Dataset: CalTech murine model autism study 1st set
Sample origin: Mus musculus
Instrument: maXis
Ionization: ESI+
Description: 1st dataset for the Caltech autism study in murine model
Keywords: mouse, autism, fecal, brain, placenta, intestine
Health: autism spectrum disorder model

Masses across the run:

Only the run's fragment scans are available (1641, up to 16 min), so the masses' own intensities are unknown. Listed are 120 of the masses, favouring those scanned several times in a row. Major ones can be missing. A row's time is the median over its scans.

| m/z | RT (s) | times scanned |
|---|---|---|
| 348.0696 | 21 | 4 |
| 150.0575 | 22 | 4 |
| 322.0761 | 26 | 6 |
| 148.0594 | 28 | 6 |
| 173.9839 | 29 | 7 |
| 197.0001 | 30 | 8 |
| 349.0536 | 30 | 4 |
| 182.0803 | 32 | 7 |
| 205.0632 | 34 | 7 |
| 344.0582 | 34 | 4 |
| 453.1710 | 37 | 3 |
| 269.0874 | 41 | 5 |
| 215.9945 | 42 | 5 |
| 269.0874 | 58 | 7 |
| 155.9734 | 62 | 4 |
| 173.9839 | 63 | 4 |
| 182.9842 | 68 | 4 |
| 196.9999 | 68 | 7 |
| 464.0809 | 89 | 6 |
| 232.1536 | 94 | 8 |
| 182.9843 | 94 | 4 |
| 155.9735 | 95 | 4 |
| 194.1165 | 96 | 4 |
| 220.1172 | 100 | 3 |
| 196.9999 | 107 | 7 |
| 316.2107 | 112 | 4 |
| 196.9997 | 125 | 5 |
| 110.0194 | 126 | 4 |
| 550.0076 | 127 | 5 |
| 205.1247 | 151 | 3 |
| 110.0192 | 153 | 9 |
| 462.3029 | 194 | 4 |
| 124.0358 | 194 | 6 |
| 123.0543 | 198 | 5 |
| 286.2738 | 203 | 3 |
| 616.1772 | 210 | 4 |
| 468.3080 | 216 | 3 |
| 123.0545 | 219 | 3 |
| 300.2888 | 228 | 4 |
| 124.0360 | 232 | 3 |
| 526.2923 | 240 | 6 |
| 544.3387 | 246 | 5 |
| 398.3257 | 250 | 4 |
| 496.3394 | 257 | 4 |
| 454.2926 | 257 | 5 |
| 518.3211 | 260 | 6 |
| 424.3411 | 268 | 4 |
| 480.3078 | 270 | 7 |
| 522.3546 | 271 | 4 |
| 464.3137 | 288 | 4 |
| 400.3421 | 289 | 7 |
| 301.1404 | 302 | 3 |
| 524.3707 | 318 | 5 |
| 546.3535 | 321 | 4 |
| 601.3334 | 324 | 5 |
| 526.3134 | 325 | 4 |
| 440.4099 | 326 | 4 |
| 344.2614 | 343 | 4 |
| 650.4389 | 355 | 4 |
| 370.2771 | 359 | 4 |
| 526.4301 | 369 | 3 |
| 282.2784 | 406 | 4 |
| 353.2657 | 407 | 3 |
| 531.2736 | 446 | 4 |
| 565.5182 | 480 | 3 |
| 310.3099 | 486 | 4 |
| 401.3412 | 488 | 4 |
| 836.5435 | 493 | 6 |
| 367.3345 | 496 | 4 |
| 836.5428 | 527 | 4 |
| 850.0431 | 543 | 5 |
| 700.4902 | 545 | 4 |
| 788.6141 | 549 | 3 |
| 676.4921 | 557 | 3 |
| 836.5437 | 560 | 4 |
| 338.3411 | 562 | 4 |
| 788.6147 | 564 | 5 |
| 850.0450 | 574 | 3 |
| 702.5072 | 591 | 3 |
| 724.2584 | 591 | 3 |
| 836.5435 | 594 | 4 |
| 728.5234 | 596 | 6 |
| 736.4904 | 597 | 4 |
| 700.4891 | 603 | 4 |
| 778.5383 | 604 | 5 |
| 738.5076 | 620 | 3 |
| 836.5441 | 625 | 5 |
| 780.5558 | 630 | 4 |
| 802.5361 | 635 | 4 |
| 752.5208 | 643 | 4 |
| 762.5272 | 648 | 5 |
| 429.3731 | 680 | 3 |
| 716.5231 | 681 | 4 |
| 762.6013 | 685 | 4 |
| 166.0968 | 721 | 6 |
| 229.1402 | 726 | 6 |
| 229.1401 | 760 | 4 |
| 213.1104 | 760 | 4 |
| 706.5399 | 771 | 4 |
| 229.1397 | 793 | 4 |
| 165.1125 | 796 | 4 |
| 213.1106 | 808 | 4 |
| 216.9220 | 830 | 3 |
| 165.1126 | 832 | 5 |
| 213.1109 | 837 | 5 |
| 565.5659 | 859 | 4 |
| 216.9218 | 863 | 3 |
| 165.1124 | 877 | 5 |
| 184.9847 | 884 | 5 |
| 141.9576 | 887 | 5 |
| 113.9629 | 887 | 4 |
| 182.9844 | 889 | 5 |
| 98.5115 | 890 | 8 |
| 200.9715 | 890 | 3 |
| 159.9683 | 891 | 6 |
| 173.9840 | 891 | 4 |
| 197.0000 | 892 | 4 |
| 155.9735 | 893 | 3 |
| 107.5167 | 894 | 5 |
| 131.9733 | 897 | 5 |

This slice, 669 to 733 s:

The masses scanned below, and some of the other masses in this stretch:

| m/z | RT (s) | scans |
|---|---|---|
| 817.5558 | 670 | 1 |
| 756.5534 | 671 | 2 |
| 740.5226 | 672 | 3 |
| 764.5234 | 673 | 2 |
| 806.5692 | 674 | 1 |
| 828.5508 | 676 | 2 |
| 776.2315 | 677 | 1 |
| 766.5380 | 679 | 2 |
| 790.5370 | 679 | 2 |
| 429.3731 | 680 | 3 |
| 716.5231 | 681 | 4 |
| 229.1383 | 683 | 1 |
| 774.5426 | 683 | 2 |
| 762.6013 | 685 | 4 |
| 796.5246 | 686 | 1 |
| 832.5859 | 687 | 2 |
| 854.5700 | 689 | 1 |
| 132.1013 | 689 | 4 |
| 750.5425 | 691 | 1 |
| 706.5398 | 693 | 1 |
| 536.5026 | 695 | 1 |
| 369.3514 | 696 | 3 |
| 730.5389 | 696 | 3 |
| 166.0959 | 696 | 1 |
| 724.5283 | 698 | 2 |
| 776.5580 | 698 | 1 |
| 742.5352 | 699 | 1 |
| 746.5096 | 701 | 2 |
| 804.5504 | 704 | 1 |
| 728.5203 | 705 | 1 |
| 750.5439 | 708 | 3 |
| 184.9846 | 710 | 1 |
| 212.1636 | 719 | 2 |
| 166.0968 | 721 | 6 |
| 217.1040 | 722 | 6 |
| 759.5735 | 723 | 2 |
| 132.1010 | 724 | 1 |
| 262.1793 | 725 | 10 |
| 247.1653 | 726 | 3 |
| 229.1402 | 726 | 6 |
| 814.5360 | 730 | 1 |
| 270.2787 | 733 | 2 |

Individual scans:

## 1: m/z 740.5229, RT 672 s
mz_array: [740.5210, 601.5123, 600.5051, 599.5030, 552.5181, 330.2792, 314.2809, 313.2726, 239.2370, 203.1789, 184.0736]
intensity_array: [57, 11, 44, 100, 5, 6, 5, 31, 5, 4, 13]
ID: Ion formula C41H75NO8P+; adduct and structure open. Confidence 1.00. Class: Glycerophospholipids.
Fragment ions: m/z 740.5210 precursor | m/z 601.5123 C39H69O4+ | m/z 599.5030 C39H67O4+ | m/z 330.2792 C22H36NO+ | m/z 314.2809 C22H36N+ | m/z 313.2726 C19H37O3+ | m/z 203.1789 C15H23+

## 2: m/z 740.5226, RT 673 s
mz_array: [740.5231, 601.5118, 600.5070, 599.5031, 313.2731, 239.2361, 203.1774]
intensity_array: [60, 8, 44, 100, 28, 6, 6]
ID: PE 36:4, C41H74NO8P, [M+H]+; phosphatidylethanolamine by its class-specific fragments. Only the total of carbons and double bonds is known.
Fragment ions: m/z 740.5231 precursor | m/z 599.5031 C39H67O4+ | m/z 313.2731 C19H37O3+ | m/z 239.2361 C16H31O+ | m/z 203.1774 C15H23+

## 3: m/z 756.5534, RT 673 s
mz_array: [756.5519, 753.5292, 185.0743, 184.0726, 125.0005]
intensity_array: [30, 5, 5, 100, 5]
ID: Likely formula C42H78NO8P ([M+H]+, ion C42H79NO8P+). Confidence 0.97. Class: Glycerophospholipids.
Fragment ions: m/z 756.5519 precursor | m/z 184.0726 C5H15NO4P+

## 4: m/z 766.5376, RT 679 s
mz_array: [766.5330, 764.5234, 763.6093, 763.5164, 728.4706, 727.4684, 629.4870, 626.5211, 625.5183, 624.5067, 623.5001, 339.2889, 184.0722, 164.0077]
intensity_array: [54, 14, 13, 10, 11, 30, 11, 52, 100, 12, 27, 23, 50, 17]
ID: Ion formula C43H77NO8P+; adduct and structure open. Confidence 0.98. Class: Glycerophospholipids.
Fragment ions: m/z 766.5330 precursor | m/z 629.4870 C36H70O6P+ | m/z 626.5211 C37H73NO4P+ | m/z 625.5183 C41H69O4+ | m/z 624.5067 C37H71NO4P+ | m/z 184.0722 C5H15NO4P+

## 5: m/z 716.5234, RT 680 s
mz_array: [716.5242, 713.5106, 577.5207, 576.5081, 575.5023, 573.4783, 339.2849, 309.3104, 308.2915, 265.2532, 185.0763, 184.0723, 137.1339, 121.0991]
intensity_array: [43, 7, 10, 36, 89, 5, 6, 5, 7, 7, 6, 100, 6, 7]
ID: Ion formula C39H75NO8P+; adduct and structure open. Confidence 1.00. Class: Glycerophospholipids.
Fragment ions: m/z 716.5242 precursor | m/z 575.5023 C37H67O4+ | m/z 339.2849 C21H39O3+ | m/z 308.2915 C20H38NO+ | m/z 184.0723 C5H15NO4P+ | m/z 121.0991 C9H13+

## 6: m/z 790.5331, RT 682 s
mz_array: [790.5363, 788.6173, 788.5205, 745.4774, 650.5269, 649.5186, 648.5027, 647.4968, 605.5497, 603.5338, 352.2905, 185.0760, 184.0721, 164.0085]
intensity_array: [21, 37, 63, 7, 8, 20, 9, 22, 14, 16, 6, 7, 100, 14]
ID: Best ion formula, uncertain: C45H77NO8P+. Confidence 0.75. Class: Glycerophospholipids.
Fragment ions: m/z 790.5363 precursor | m/z 745.4774 C43H70O8P+ | m/z 649.5186 C43H69O4+ | m/z 184.0721 C5H15NO4P+ | m/z 164.0085 C4H7NO4P+

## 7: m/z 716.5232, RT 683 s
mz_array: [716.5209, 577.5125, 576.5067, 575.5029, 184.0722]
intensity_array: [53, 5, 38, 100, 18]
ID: Ion formula C39H75NO8P+; adduct and structure open. Confidence 1.00. Class: Glycerophospholipids.
Fragment ions: m/z 716.5209 precursor | m/z 575.5029 C37H67O4+ | m/z 184.0722 C5H15NO4P+

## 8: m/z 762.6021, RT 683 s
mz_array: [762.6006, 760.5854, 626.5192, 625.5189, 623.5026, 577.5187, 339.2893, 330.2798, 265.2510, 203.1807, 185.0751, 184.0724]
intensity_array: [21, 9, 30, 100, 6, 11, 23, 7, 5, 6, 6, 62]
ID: Fragments are those of a phosphatidylcholine. Mass fits PC 34:0, C42H84NO8P, as [M+H]+. Only the total of carbons and double bonds is known.
Fragment ions: m/z 762.6006 precursor | m/z 625.5189 C41H69O4+ | m/z 265.2510 C18H33O+ | m/z 184.0724 C5H15NO4P+

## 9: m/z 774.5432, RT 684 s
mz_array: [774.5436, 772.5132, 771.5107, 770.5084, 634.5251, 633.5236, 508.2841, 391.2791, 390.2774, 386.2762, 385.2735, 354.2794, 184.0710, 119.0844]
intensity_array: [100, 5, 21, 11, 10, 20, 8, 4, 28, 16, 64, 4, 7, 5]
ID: Ion formula C45H77NO7P+; adduct and structure open. Confidence 0.97. Class: Glycerophospholipids.
Fragment ions: m/z 774.5436 precursor | m/z 634.5251 C39H73NO3P+ | m/z 633.5236 C43H69O3+ | m/z 390.2774 C27H36NO+ | m/z 184.0710 C5H15NO4P+ | m/z 119.0844 C9H11+

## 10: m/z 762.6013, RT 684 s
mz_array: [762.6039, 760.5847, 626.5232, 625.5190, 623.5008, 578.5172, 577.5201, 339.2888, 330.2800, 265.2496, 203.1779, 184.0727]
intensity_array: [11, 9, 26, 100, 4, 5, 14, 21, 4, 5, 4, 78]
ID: Level 3: PC 34:0 | C42H84NO8P | [M+H]+. Only the total of carbons and double bonds is known.
Fragment ions: m/z 762.6039 precursor | m/z 625.5190 C41H69O4+ | m/z 623.5008 C34H72O7P+ | m/z 577.5201 C40H67NO+• | m/z 339.2888 C21H39O3+ | m/z 265.2496 C18H33O+ | m/z 203.1779 C15H23+ | m/z 184.0727 C5H15NO4P+

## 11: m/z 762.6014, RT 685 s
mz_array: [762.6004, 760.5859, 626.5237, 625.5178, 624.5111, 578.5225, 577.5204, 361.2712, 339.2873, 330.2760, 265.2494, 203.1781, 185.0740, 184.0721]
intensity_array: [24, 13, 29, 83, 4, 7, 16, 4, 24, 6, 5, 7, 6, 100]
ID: Fragments are those of a phosphatidylcholine. Mass fits PC 34:0, C42H84NO8P, as [M+H]+.
Fragment ions: m/z 762.6004 precursor | m/z 625.5178 C41H69O4+ | m/z 577.5204 C40H67NO+• | m/z 361.2712 C23H37O3+ | m/z 339.2873 C21H39O3+ | m/z 330.2760 C22H36NO+ | m/z 265.2494 C18H33O+ | m/z 203.1781 C15H23+ | m/z 184.0721 C5H15NO4P+

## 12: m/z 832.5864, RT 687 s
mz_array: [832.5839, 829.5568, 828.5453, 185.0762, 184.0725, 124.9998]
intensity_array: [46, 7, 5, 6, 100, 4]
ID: phosphatidylcholine; PC 40:7; C48H82NO8P; [M+H]+.
Fragment ions: m/z 832.5839 precursor | m/z 184.0725 C5H15NO4P+ | m/z 124.9998 C2H6O4P+

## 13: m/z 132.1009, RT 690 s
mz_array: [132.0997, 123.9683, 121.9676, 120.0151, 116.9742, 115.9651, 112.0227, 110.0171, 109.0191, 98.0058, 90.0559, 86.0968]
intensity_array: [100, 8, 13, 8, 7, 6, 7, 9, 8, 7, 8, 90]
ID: Likely formula C6H13NO2 ([M+H]+, ion C6H14NO2+). Confidence 0.95. Class: Carboxylic acids and derivatives.
Possible structures for C6H13NO2 [M+H]+ (probability): 18% Isoleucine, CCC(C)C(N)C(=O)O | 4% Leucine, CC(C)CC(N)C(=O)O | 78% not listed
Fragment ions: m/z 132.0997 precursor | m/z 86.0968 C5H12N+

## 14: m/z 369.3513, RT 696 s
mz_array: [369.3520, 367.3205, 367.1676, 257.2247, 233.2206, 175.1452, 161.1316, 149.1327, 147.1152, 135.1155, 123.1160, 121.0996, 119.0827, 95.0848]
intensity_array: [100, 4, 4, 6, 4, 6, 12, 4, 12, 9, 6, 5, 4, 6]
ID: Ion formula C27H45+; adduct and structure open. Confidence 1.00. Class: Steroids and steroid derivatives.
Fragment ions: m/z 369.3520 precursor | m/z 257.2247 C19H29+ | m/z 161.1316 C12H17+ | m/z 147.1152 C11H15+ | m/z 135.1155 C10H15+ | m/z 123.1160 C9H15+ | m/z 121.0996 C9H13+ | m/z 95.0848 C7H11+

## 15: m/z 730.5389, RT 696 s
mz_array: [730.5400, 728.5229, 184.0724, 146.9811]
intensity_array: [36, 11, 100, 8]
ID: Likely formula C40H76NO8P ([M+H]+, ion C40H77NO8P+). Confidence 0.97. Class: Glycerophospholipids.
Fragment ions: m/z 730.5400 precursor | m/z 184.0724 C5H15NO4P+

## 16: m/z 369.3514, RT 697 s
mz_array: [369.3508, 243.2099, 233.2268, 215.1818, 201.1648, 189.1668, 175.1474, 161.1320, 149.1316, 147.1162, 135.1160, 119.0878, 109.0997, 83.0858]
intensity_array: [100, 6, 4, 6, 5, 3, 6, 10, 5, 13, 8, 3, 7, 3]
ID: Ion formula C27H45+; adduct and structure open. Confidence 1.00. Class: Steroids and steroid derivatives.
Fragment ions: m/z 369.3508 precursor | m/z 243.2099 C18H27+ | m/z 175.1474 C13H19+ | m/z 161.1320 C12H17+ | m/z 149.1316 C11H17+ | m/z 147.1162 C11H15+ | m/z 135.1160 C10H15+ | m/z 109.0997 C8H13+ | m/z 83.0858 C6H11+

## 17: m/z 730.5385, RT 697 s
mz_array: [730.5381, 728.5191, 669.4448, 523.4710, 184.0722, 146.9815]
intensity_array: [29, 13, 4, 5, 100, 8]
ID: Likely formula C40H76NO8P ([M+H]+, ion C40H77NO8P+). Confidence 0.97. Class: Glycerophospholipids.
Fragment ions: m/z 730.5381 precursor | m/z 523.4710 C33H63O4+ | m/z 184.0722 C5H15NO4P+

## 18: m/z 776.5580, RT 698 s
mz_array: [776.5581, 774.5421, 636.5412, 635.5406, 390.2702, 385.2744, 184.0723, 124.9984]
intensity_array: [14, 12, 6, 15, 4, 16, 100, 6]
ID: Ion formula C45H79NO7P+; adduct and structure open. Confidence 0.98. Class: Glycerophospholipids.
Fragment ions: m/z 776.5581 precursor | m/z 385.2744 C28H35N+• | m/z 184.0723 C5H15NO4P+ | m/z 124.9984 C2H6O4P+

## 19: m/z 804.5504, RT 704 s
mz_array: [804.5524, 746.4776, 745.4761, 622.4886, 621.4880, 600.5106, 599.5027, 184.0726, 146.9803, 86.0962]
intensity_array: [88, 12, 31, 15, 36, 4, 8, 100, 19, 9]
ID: Ion formula C44H80NNaO8P+; adduct and structure open. Confidence 0.98. Class: Glycerophospholipids.
Fragment ions: m/z 804.5524 precursor | m/z 745.4761 C41H71NaO8P+ | m/z 146.9803 C2H5NaO4P+ | m/z 86.0962 C5H12N+

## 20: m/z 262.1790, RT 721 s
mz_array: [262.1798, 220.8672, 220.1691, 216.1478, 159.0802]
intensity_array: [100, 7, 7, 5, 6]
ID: Likely formula C16H23NO2 ([M+H]+, ion C16H24NO2+). Confidence 0.74.
Fragment ions: m/z 262.1798 precursor | m/z 220.1691 C14H22NO+ | m/z 216.1478 C15H20O+• | m/z 159.0802 C11H11O+

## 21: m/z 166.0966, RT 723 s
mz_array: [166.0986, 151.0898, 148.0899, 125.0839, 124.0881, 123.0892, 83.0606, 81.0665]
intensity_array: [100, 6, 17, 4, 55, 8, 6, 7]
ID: Losses from the precursor: HNCO to 123.0892. By mass alone: 83.0606 C4H7N2+.

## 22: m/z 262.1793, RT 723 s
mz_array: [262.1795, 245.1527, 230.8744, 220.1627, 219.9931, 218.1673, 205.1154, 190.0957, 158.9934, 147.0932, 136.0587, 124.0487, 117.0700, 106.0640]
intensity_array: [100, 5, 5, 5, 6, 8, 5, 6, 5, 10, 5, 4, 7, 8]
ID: Likely formula C16H23NO2 ([M+H]+, ion C16H24NO2+).

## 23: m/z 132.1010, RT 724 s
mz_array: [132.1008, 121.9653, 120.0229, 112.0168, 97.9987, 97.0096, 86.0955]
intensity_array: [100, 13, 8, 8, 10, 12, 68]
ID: Likely formula C6H13NO2 ([M+H]+, ion C6H14NO2+). Confidence 0.96.
Possible structures for C6H13NO2 [M+H]+ (probability): 49% Leucine, CC(C)CC(N)C(=O)O | 4% Isoleucine, CCC(C)C(N)C(=O)O | 47% not listed
Fragment ions: m/z 132.1008 precursor | m/z 86.0955 C5H12N+

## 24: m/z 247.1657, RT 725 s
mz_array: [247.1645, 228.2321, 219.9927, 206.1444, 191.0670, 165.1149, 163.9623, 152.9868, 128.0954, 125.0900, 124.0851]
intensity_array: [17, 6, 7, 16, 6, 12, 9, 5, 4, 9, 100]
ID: Best ion formula, uncertain: C12H19N6+. A better scan would help confirm this. Confidence 0.90.
Fragment ions: m/z 247.1645 precursor | m/z 124.0851 C6H10N3+

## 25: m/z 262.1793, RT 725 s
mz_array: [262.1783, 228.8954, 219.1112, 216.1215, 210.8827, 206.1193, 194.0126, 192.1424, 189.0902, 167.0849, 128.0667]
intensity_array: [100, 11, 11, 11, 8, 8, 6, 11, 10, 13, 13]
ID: Best ion formula, uncertain: C16H24NO2+. A better scan would help confirm this.

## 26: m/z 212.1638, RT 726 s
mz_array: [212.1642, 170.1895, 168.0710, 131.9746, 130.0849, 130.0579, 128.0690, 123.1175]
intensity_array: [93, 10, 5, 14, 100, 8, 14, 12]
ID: Likely formula C12H21NO2 ([M+H]+, ion C12H22NO2+). A better scan would help confirm this. Confidence 0.79.
Possible structures for C12H21NO2 [M+H]+ (probability): 45% 1-(cyclohexylamino)cyclopentane-1-carboxylic acid, O=C(O)C1(NC2CCCCC2)CCCC1 | 4% cyclohexyl piperidine-2-carboxylate, O=C(OC1CCCCC1)C1CCCCN1 | 51% not listed
Fragment ions: m/z 212.1642 precursor | m/z 130.0849 C6H12NO2+ | m/z 128.0690 C6H10NO2+

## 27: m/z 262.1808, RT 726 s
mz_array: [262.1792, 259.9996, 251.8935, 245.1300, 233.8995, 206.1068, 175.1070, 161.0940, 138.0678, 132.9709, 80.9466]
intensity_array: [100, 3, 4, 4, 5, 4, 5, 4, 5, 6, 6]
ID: Best ion formula, uncertain: C16H24NO2+. A better scan would help confirm this.

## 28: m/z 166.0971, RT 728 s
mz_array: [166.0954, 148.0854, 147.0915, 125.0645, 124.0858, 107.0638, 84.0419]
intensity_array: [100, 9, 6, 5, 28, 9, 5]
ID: Likely formula C8H11N3O ([M+H]+, ion C8H12N3O+). A better scan would help confirm this. Confidence 0.82.
Possible structures for C8H11N3O [M+H]+ (probability): 6% N-(2,5-dimethylpyrimidin-4-yl)acetamide, CC(=O)Nc1nc(C)ncc1C (in silico) | 5% N-(2,6-dimethylpyrimidin-4-yl)acetamide, CC(=O)Nc1cc(C)nc(C)n1 (in silico) | 5% N-(4,6-dimethylpyrimidin-2-yl)acetamide, CC(=O)Nc1nc(C)cc(C)n1 | 84% not listed
Fragment ions: m/z 166.0954 precursor | m/z 148.0854 C8H10N3+ | m/z 124.0858 C6H10N3+

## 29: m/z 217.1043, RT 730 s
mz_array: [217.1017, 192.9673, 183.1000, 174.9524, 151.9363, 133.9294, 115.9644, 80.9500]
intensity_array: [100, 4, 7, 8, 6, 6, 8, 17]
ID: Likely inorganic or metal-containing ion. A better scan would help confirm this. Confidence 0.77.

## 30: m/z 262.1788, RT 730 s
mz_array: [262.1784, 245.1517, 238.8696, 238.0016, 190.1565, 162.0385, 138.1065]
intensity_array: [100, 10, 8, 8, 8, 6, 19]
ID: Best ion formula, uncertain: C16H24NO2+. A better scan would help confirm this.

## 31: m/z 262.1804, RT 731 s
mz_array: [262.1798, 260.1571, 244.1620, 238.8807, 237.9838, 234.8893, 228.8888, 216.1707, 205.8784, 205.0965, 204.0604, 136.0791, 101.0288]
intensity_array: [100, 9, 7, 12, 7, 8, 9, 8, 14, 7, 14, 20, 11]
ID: Best ion formula, uncertain: C16H24NO2+. A better scan would help confirm this.

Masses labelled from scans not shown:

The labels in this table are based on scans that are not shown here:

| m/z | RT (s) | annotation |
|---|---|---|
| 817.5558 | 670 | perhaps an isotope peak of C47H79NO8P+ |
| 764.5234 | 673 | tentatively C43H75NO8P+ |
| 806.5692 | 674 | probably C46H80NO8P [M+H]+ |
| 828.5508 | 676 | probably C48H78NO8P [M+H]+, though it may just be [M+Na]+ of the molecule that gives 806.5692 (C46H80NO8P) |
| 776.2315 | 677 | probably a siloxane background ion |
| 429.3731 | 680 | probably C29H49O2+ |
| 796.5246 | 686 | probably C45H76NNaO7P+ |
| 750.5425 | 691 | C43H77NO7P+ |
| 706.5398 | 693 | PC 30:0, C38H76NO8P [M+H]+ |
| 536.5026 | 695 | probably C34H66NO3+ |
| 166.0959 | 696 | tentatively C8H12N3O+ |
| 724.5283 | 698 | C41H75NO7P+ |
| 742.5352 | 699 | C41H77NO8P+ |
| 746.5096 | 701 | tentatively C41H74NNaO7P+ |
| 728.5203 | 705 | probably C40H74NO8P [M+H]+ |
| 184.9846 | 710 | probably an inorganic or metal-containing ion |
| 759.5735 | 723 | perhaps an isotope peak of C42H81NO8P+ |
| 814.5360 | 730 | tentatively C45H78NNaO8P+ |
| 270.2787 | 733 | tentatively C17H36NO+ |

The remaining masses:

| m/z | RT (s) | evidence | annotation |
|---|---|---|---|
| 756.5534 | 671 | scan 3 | probably C42H78NO8P [M+H]+ |
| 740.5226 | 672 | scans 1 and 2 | PE 36:4, C41H74NO8P [M+H]+ |
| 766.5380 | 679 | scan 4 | C43H77NO8P+ |
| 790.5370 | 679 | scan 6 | tentatively C45H77NO8P+ |
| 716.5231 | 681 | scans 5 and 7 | C39H75NO8P+ |
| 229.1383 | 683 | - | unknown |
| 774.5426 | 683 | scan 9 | C45H77NO7P+ |
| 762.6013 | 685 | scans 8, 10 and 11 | PC 34:0, C42H84NO8P [M+H]+ |
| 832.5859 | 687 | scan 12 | PC 40:7, C48H82NO8P [M+H]+ |
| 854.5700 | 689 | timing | probably [M+Na]+ of the molecule that gives 832.5859 (PC 40:7) |
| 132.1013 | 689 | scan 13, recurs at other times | probably C6H13NO2 [M+H]+ (perhaps background, or a peak's tail) |
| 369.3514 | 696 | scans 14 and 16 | C27H45+ |
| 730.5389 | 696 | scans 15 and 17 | probably C40H76NO8P [M+H]+ |
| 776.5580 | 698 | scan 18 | C45H79NO7P+ |
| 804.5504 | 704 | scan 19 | C44H80NNaO8P+ |
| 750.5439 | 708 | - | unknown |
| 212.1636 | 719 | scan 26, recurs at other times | probably C12H21NO2 [M+H]+ (perhaps background, or a peak's tail) |
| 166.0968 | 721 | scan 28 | probably C8H11N3O [M+H]+ |
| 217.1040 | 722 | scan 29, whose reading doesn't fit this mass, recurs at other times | unknown (perhaps background, or a peak's tail) |
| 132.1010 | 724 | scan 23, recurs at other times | probably C6H13NO2 [M+H]+ (perhaps background, or a peak's tail) |
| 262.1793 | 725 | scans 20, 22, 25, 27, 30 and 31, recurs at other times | probably C16H23NO2 [M+H]+ (perhaps background, or a peak's tail) |
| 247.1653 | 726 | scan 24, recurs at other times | tentatively C12H19N6+ (perhaps background, or a peak's tail) |
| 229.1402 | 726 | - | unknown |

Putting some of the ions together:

- At 687 s, 2 masses probably come from one molecule, PC 40:7 (C48H82NO8P): 832.5859 [M+H]+ and 854.5700 [M+Na]+.